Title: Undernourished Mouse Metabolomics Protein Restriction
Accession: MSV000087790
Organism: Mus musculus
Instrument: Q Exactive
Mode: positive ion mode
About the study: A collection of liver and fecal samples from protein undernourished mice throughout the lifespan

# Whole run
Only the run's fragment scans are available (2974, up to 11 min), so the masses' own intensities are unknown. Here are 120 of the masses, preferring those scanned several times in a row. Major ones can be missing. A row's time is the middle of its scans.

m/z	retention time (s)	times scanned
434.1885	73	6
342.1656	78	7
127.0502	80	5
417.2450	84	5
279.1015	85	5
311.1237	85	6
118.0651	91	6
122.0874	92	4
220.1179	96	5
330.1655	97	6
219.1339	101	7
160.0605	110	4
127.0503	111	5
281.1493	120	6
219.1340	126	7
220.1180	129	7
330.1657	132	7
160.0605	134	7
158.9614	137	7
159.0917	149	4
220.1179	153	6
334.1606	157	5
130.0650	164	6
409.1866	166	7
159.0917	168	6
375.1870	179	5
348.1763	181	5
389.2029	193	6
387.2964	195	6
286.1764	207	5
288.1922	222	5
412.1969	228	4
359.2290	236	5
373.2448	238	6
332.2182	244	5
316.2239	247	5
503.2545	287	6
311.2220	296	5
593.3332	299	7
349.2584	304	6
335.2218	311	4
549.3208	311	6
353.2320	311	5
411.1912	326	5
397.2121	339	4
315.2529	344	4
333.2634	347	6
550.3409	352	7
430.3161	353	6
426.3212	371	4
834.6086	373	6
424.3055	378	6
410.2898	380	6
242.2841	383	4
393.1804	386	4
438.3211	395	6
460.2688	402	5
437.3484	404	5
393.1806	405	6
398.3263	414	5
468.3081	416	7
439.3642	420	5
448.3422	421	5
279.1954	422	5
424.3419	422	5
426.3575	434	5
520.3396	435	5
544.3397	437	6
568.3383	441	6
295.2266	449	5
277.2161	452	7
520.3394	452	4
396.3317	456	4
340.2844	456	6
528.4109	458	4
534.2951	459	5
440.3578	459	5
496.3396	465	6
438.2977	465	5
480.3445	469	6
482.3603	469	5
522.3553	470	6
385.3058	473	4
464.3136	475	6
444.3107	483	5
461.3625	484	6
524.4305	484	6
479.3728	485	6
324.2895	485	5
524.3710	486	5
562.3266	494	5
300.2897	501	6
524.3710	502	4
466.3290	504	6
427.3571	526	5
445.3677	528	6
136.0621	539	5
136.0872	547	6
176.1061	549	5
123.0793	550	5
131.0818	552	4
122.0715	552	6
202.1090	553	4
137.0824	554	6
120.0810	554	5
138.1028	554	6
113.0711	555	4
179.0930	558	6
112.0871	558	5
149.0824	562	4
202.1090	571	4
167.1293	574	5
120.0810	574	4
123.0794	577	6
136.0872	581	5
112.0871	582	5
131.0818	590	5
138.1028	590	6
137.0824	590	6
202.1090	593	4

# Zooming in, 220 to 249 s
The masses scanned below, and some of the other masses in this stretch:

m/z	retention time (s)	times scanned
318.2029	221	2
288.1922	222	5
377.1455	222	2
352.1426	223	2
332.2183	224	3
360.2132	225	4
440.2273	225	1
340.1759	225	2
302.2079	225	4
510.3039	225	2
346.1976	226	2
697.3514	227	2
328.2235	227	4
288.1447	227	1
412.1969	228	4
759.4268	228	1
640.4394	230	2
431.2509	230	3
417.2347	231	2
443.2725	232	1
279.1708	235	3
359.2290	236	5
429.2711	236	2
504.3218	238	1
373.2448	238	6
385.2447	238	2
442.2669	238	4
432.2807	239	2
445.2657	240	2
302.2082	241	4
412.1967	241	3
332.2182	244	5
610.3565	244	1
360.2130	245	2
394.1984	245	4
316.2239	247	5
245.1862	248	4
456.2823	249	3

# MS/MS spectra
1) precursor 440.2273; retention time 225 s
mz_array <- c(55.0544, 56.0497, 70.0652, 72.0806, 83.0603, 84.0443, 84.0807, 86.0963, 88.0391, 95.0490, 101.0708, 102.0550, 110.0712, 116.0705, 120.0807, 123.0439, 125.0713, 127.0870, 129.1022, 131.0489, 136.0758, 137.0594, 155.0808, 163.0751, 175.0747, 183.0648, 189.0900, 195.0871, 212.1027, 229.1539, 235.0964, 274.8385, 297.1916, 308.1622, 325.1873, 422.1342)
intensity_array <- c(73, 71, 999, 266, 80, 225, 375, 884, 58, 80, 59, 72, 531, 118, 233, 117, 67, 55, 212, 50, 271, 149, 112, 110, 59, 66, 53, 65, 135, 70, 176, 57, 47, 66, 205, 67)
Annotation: Ion formula probably C22H34NO8+. A better scan would help confirm this. (p = 0.73).
Fragment ions:
- 325.1873 = C17H27NO5+•
- 297.1916 = C13H29O7+
- 235.0964 = C13H15O4+
- 195.0871 = C7H15O6+
- 189.0900 = C12H13O2+
- 183.0648 = C9H11O4+
- 175.0747 = C11H11O2+
- 163.0751 = C10H11O2+
- 137.0594 = C8H9O2+
- 131.0489 = C9H7O+
- 123.0439 = C7H7O2+
- 95.0490 = C6H7O+
- 55.0544 = C4H7+

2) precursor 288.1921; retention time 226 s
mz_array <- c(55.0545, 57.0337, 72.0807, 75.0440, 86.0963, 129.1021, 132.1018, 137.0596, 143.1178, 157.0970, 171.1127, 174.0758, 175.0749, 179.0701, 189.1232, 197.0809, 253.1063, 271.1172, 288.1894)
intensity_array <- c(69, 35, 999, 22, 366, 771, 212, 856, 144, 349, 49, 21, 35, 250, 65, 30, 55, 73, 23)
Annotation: Ion C13H26N3O4+, likely [M+H]+ of C13H25N3O4; structure open. A better scan would help confirm this. (p = 0.85).
Candidates for C13H25N3O4 [M+H]+, with the chance of each:
- Val-Gly-Ile, CCC(C)C(NC(=O)CNC(=O)C(N)C(C)C)C(=O)O 11%
- Val-Gly-Leu, CC(C)CC(NC(=O)CNC(=O)C(N)C(C)C)C(=O)O 9%
- Gly-Val-Leu, CC(C)CC(NC(=O)C(NC(=O)CN)C(C)C)C(=O)O 3%
- something else 77%
Fragment ions:
- 288.1894 = C13H26N3O4+ (precursor)
- 189.1232 = C8H17N2O3+
- 171.1127 = C8H15N2O2+
- 157.0970 = C7H13N2O2+
- 143.1178 = C7H15N2O+
- 137.0596 = C8H9O2+
- 132.1018 = C6H14NO2+
- 129.1021 = C6H13N2O+
- 86.0963 = C5H12N+
- 72.0807 = C4H10N+
- 55.0545 = C4H7+

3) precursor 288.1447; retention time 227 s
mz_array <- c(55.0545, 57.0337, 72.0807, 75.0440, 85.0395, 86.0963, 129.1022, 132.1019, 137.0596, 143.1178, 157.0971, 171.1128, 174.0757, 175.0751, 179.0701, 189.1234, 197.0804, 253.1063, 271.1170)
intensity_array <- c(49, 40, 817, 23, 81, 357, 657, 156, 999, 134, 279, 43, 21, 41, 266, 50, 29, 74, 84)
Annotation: Ion formula probably C13H22NO6+. A better scan would help confirm this. (p = 0.73).
Fragment ions:
- 271.1170 = C13H19O6+
- 253.1063 = C13H17O5+
- 179.0701 = C10H11O3+
- 175.0751 = C11H11O2+
- 137.0596 = C8H9O2+
- 55.0545 = C4H7+

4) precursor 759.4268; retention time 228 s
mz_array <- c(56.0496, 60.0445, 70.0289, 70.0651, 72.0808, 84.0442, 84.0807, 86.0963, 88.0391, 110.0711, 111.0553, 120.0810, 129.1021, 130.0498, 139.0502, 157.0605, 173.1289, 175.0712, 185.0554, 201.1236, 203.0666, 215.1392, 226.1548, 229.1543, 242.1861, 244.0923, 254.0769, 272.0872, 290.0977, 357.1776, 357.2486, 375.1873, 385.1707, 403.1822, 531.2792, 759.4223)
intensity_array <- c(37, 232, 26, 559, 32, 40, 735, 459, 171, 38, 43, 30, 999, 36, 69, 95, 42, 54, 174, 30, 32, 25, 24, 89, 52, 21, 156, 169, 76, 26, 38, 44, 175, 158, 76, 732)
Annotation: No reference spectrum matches. No formula scored well. Low-mass fragments fit 157.0605 C6H9N2O3+, 139.0502 C6H7N2O2+, 129.1021 C6H13N2O+, 88.0391 C3H6NO2+, 86.0963 C5H12N+, 84.0807 C5H10N+, 70.0651 C4H8N+, 60.0445 C2H6NO+. Commonly read as 86.0963 (leucine or isoleucine immonium), 84.0807 (lysine or pipecolate immonium), 70.0651 (proline immonium), though other structures fit.

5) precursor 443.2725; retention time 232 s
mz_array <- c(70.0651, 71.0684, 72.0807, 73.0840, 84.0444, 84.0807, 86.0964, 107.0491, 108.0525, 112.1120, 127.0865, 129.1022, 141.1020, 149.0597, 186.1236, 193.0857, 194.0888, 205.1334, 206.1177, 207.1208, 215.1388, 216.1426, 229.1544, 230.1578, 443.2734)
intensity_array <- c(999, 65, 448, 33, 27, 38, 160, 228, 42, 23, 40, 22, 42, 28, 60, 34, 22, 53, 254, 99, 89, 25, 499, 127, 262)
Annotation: Ion C25H36N3O4+, likely [M+H]+ of C25H35N3O4; structure open. The selected precursor is its M+1 isotope peak. (p = 0.82)

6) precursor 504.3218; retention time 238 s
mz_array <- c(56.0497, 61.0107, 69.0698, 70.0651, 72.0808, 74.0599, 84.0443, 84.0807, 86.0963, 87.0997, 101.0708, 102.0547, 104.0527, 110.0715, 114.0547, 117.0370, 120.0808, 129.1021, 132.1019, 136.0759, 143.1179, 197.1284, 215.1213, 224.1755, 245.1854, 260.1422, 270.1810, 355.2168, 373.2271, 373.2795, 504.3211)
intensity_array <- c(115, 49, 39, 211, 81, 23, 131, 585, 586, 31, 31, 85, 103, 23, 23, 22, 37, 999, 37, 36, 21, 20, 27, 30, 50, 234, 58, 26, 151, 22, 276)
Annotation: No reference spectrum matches. Ranked ion formulas (unconfirmed): C31H42N3O3+ 0.43. Low-mass fragments fit 129.1021 C6H13N2O+, 102.0547 C4H8NO2+, 86.0963 C5H12N+, 84.0807 C5H10N+, 84.0443 C4H6NO+, 72.0808 C4H10N+, 70.0651 C4H8N+, 56.0497 C3H6N+. Commonly read as 86.0963 (leucine or isoleucine immonium), 84.0807 (lysine or pipecolate immonium), 70.0651 (proline immonium), though other structures fit.

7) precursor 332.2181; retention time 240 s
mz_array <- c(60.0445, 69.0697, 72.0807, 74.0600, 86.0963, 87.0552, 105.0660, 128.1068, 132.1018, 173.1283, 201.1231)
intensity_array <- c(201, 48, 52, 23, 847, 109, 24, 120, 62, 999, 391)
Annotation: Ion C15H30N3O5+, likely [M+H]+ of C15H29N3O5; structure open. (p = 0.99).
Candidates for C15H29N3O5 [M+H]+, with the chance of each:
- Ser-Ile-Ile, CCC(C)C(NC(=O)C(NC(=O)C(N)CO)C(C)CC)C(=O)O 16%
- Ser-Ile-Leu, CCC(C)C(NC(=O)C(N)CO)C(=O)NC(CC(C)C)C(=O)O 10%
- Ser-Leu-Leu, CC(C)CC(NC(=O)C(CC(C)C)NC(=O)C(N)CO)C(=O)O 4%
- Ser-Leu-Ile, CCC(C)C(NC(=O)C(CC(C)C)NC(=O)C(N)CO)C(=O)O 4%
- something else 66%
Fragment ions:
- 201.1231 = C9H17N2O3+
- 173.1283 = C8H17N2O2+
- 132.1018 = C6H14NO2+
- 128.1068 = C7H14NO+
- 87.0552 = C3H7N2O+
- 86.0963 = C5H12N+
- 72.0807 = C4H10N+
- 69.0697 = C5H9+
- 60.0445 = C2H6NO+

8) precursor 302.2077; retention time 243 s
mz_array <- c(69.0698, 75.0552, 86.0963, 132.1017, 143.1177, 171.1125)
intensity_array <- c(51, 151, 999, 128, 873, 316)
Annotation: Ion C14H28N3O4+, likely [M+H]+ of C14H27N3O4; structure open. (p = 0.99).
Candidates for C14H27N3O4 [M+H]+, with the chance of each:
- Gly-Ile-Ile, CCC(C)C(NC(=O)C(NC(=O)CN)C(C)CC)C(=O)O 17%
- Gly-Leu-Ile, CCC(C)C(NC(=O)C(CC(C)C)NC(=O)CN)C(=O)O 5%
- Gly-Ile-Leu, CCC(C)C(NC(=O)CN)C(=O)NC(CC(C)C)C(=O)O 4%
- something else 74%
Fragment ions:
- 171.1125 = C8H15N2O2+
- 143.1177 = C7H15N2O+
- 132.1017 = C6H14NO2+
- 86.0963 = C5H12N+
- 75.0552 = C2H7N2O+
- 69.0698 = C5H9+

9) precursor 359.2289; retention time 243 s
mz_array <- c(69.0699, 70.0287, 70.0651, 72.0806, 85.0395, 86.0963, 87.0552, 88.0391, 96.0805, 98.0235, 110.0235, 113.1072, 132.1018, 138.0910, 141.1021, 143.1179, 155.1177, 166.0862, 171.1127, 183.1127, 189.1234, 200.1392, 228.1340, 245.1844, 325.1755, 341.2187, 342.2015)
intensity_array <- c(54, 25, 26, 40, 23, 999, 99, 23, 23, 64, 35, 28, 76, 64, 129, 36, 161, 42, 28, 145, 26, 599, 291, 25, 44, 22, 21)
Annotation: Ion C16H31N4O5+, likely [M+H]+ of C16H30N4O5; structure open. (p = 1.00).
Candidates for C16H30N4O5 [M+H]+, with the chance of each:
- Asn-Ile-Ile, CCC(C)C(NC(=O)C(NC(=O)C(N)CC(N)=O)C(C)CC)C(=O)O 10%
- Asn-Ile-Leu, CCC(C)C(NC(=O)C(N)CC(N)=O)C(=O)NC(CC(C)C)C(=O)O 4%
- Asn-Leu-Ile, CCC(C)C(NC(=O)C(CC(C)C)NC(=O)C(N)CC(N)=O)C(=O)O 4%
- something else 82%
Fragment ions:
- 228.1340 = C10H18N3O3+
- 200.1392 = C9H18N3O2+
- 183.1127 = C9H15N2O2+
- 166.0862 = C9H12NO2+
- 155.1177 = C8H15N2O+
- 141.1021 = C7H13N2O+
- 138.0910 = C8H12NO+
- 132.1018 = C6H14NO2+
- 98.0235 = C4H4NO2+
- 87.0552 = C3H7N2O+
- 86.0963 = C5H12N+
- 69.0699 = C5H9+

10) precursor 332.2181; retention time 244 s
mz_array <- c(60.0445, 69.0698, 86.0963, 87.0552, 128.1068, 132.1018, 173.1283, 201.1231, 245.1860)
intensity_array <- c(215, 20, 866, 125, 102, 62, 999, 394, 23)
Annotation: Ion C15H30N3O5+, likely [M+H]+ of C15H29N3O5; structure open. (p = 0.99).
Candidates for C15H29N3O5 [M+H]+, with the chance of each:
- Ser-Ile-Ile, CCC(C)C(NC(=O)C(NC(=O)C(N)CO)C(C)CC)C(=O)O 16%
- Ser-Ile-Leu, CCC(C)C(NC(=O)C(N)CO)C(=O)NC(CC(C)C)C(=O)O 10%
- Ser-Leu-Leu, CC(C)CC(NC(=O)C(CC(C)C)NC(=O)C(N)CO)C(=O)O 4%
- Ser-Leu-Ile, CCC(C)C(NC(=O)C(CC(C)C)NC(=O)C(N)CO)C(=O)O 4%
- something else 66%
Fragment ions:
- 201.1231 = C9H17N2O3+
- 173.1283 = C8H17N2O2+
- 132.1018 = C6H14NO2+
- 128.1068 = C7H14NO+
- 87.0552 = C3H7N2O+
- 86.0963 = C5H12N+
- 60.0445 = C2H6NO+

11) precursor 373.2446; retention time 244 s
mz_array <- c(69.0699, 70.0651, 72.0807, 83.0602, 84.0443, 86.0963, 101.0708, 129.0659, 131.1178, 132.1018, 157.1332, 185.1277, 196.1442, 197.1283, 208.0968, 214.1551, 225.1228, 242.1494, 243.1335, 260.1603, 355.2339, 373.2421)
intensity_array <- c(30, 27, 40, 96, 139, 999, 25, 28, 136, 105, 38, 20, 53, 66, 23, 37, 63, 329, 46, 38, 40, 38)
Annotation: Tentatively Gln-Leu-Ile, CCC(C)C(NC(=O)C(CC(C)C)NC(=O)C(N)CCC(N)=O)C(=O)O or a related isomer (C17H32N4O5, [M+H]+). (p = 0.51). Class: Carboxylic acids and derivatives.
Fragment ions:
- 373.2421 = C17H33N4O5+ (precursor)
- 243.1335 = C11H19N2O4+
- 242.1494 = C11H20N3O3+
- 225.1228 = C11H17N2O3+
- 197.1283 = C10H17N2O2+
- 196.1442 = C10H18N3O+
- 132.1018 = C6H14NO2+
- 131.1178 = C6H15N2O+
- 86.0963 = C5H12N+
- 84.0443 = C4H6NO+
- 83.0602 = C4H7N2+

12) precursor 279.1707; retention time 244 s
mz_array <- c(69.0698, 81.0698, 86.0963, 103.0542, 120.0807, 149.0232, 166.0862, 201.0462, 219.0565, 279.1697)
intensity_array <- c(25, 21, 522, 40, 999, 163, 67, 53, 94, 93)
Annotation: Ion C15H23N2O3+, likely [M+H]+ of C15H22N2O3; structure open. (p = 0.95).
Candidates for C15H22N2O3 [M+H]+, with the chance of each:
- H-Leu-Phe-OH, CC(C)CC(N)C(=O)NC(Cc1ccccc1)C(=O)O 12%
- H-Phe-Leu-OH, CC(C)CC(NC(=O)C(N)Cc1ccccc1)C(=O)O 6%
- H-Ile-Phe, CCC(C)C(N)C(=O)NC(Cc1ccccc1)C(=O)O 5%
- Phenylalanylisoleucine, CCC(C)C(NC(=O)C(N)Cc1ccccc1)C(=O)O 3%
- something else 74%
Fragment ions:
- 279.1697 = C15H23N2O3+ (precursor)
- 166.0862 = C9H12NO2+
- 149.0232 = C8H5O3+
- 120.0807 = C8H10N+
- 103.0542 = C8H7+
- 86.0963 = C5H12N+

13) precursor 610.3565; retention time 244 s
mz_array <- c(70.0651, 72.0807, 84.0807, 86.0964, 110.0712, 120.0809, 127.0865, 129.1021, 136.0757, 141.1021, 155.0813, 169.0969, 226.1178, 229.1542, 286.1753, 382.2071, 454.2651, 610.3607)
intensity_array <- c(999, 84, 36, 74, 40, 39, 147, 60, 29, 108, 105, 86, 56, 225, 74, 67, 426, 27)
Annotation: Ion formula probably C28H48N7O8+. (p = 0.56).
Fragment ions:
- 610.3607 = C28H48N7O8+ (precursor)
- 454.2651 = C21H36N5O6+
- 382.2071 = C17H28N5O5+
- 286.1753 = C13H24N3O4+
- 229.1542 = C11H21N2O3+
- 226.1178 = C10H16N3O3+
- 169.0969 = C8H13N2O2+
- 155.0813 = C7H11N2O2+
- 141.1021 = C7H13N2O+
- 129.1021 = C6H13N2O+
- 127.0865 = C6H11N2O+
- 86.0964 = C5H12N+
- 72.0807 = C4H10N+
- 70.0651 = C4H8N+

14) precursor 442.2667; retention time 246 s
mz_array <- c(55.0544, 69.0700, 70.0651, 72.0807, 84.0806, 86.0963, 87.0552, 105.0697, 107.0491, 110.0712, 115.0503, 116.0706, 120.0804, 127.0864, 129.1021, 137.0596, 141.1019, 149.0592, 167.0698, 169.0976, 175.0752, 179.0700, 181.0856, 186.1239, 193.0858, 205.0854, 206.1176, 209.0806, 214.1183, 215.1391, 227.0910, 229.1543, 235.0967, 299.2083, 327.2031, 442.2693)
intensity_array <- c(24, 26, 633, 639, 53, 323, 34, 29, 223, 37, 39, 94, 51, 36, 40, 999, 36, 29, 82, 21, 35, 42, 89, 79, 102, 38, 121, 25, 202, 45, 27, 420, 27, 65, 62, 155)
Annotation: Ion C20H36N5O6+, likely [M+H]+ of C20H35N5O6; structure open. A better scan would help confirm this. (p = 0.92).
Candidates for C20H35N5O6 [M+H]+, with the chance of each:
- CCC(C)C(NC(=O)C1CCCN1C(=O)C(NC(=O)C(N)CC(N)=O)C(C)C)C(=O)O (in silico) 9%
- CC(C)CC(NC(=O)C1CCCN1C(=O)C(NC(=O)C(N)CC(N)=O)C(C)C)C(=O)O (in silico) 5%
- something else 86%
Fragment ions:
- 442.2693 = C20H36N5O6+ (precursor)
- 327.2031 = C15H27N4O4+
- 299.2083 = C14H27N4O3+
- 229.1543 = C11H21N2O3+
- 215.1391 = C10H19N2O3+
- 214.1183 = C9H16N3O3+
- 206.1176 = C12H16NO2+
- 193.0858 = C11H13O3+
- 186.1239 = C8H16N3O2+
- 181.0856 = C10H13O3+
- 179.0700 = C10H11O3+
- 167.0698 = C9H11O3+
- 137.0596 = C8H9O2+
- 120.0804 = C8H10N+
- 116.0706 = C5H10NO2+
- 107.0491 = C7H7O+
- 86.0963 = C5H12N+
- 84.0806 = C5H10N+
- 72.0807 = C4H10N+
- 70.0651 = C4H8N+

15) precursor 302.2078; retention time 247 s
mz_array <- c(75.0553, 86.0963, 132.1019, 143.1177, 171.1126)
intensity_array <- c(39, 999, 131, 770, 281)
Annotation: Ion C14H28N3O4+, likely [M+H]+ of C14H27N3O4; structure open. (p = 0.99).
Candidates for C14H27N3O4 [M+H]+, with the chance of each:
- Gly-Ile-Ile, CCC(C)C(NC(=O)C(NC(=O)CN)C(C)CC)C(=O)O 17%
- Gly-Leu-Ile, CCC(C)C(NC(=O)C(CC(C)C)NC(=O)CN)C(=O)O 5%
- Gly-Ile-Leu, CCC(C)C(NC(=O)CN)C(=O)NC(CC(C)C)C(=O)O 4%
- something else 74%
Fragment ions:
- 171.1126 = C8H15N2O2+
- 143.1177 = C7H15N2O+
- 132.1019 = C6H14NO2+
- 86.0963 = C5H12N+

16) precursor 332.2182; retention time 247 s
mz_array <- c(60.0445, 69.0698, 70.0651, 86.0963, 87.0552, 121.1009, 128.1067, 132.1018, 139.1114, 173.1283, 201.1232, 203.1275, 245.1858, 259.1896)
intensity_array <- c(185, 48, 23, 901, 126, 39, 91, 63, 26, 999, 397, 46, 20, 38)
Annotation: Ion C15H30N3O5+, likely [M+H]+ of C15H29N3O5; structure open. (p = 0.98). Class: Carboxylic acids and derivatives.
Candidates for C15H29N3O5 [M+H]+, with the chance of each:
- Ser-Ile-Ile, CCC(C)C(NC(=O)C(NC(=O)C(N)CO)C(C)CC)C(=O)O 16%
- Ser-Ile-Leu, CCC(C)C(NC(=O)C(N)CO)C(=O)NC(CC(C)C)C(=O)O 10%
- Ser-Leu-Leu, CC(C)CC(NC(=O)C(CC(C)C)NC(=O)C(N)CO)C(=O)O 4%
- Ser-Leu-Ile, CCC(C)C(NC(=O)C(CC(C)C)NC(=O)C(N)CO)C(=O)O 4%
- something else 66%
Fragment ions:
- 201.1232 = C9H17N2O3+
- 173.1283 = C8H17N2O2+
- 132.1018 = C6H14NO2+
- 128.1067 = C7H14NO+
- 87.0552 = C3H7N2O+
- 86.0963 = C5H12N+
- 69.0698 = C5H9+
- 60.0445 = C2H6NO+

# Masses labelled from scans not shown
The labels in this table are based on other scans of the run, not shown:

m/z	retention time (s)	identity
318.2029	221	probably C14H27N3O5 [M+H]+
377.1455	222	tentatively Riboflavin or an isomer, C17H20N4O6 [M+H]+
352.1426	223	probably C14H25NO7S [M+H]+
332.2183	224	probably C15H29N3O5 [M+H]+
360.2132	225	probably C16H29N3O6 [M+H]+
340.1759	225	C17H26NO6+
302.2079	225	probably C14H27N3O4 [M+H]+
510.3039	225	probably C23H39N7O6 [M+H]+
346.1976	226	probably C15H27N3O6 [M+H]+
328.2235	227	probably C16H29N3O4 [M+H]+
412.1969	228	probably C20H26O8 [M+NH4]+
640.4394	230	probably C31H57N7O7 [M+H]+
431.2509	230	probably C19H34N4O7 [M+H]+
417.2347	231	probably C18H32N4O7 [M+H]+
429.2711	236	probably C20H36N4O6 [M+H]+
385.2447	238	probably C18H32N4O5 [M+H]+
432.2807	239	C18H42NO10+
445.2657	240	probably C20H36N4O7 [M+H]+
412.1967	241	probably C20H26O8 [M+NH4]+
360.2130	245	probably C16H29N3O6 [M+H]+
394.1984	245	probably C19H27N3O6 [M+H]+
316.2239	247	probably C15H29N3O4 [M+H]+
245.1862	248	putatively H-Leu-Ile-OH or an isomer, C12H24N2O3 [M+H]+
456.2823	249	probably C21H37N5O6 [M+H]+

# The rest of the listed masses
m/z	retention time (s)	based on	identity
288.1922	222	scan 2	probably C13H25N3O4 [M+H]+
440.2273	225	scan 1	tentatively C22H34NO8+
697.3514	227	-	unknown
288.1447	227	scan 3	tentatively C13H22NO6+
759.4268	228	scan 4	unknown
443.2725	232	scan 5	perhaps an isotope peak of C25H36N3O4+
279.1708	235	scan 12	probably C15H22N2O3 [M+H]+
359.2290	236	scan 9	probably C16H30N4O5 [M+H]+
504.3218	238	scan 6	unknown
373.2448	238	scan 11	tentatively Gln-Leu-Ile or an isomer, C17H32N4O5 [M+H]+
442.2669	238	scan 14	probably C20H35N5O6 [M+H]+
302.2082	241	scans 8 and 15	probably C14H27N3O4 [M+H]+
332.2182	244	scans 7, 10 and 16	probably C15H29N3O5 [M+H]+
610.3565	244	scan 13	tentatively C28H48N7O8+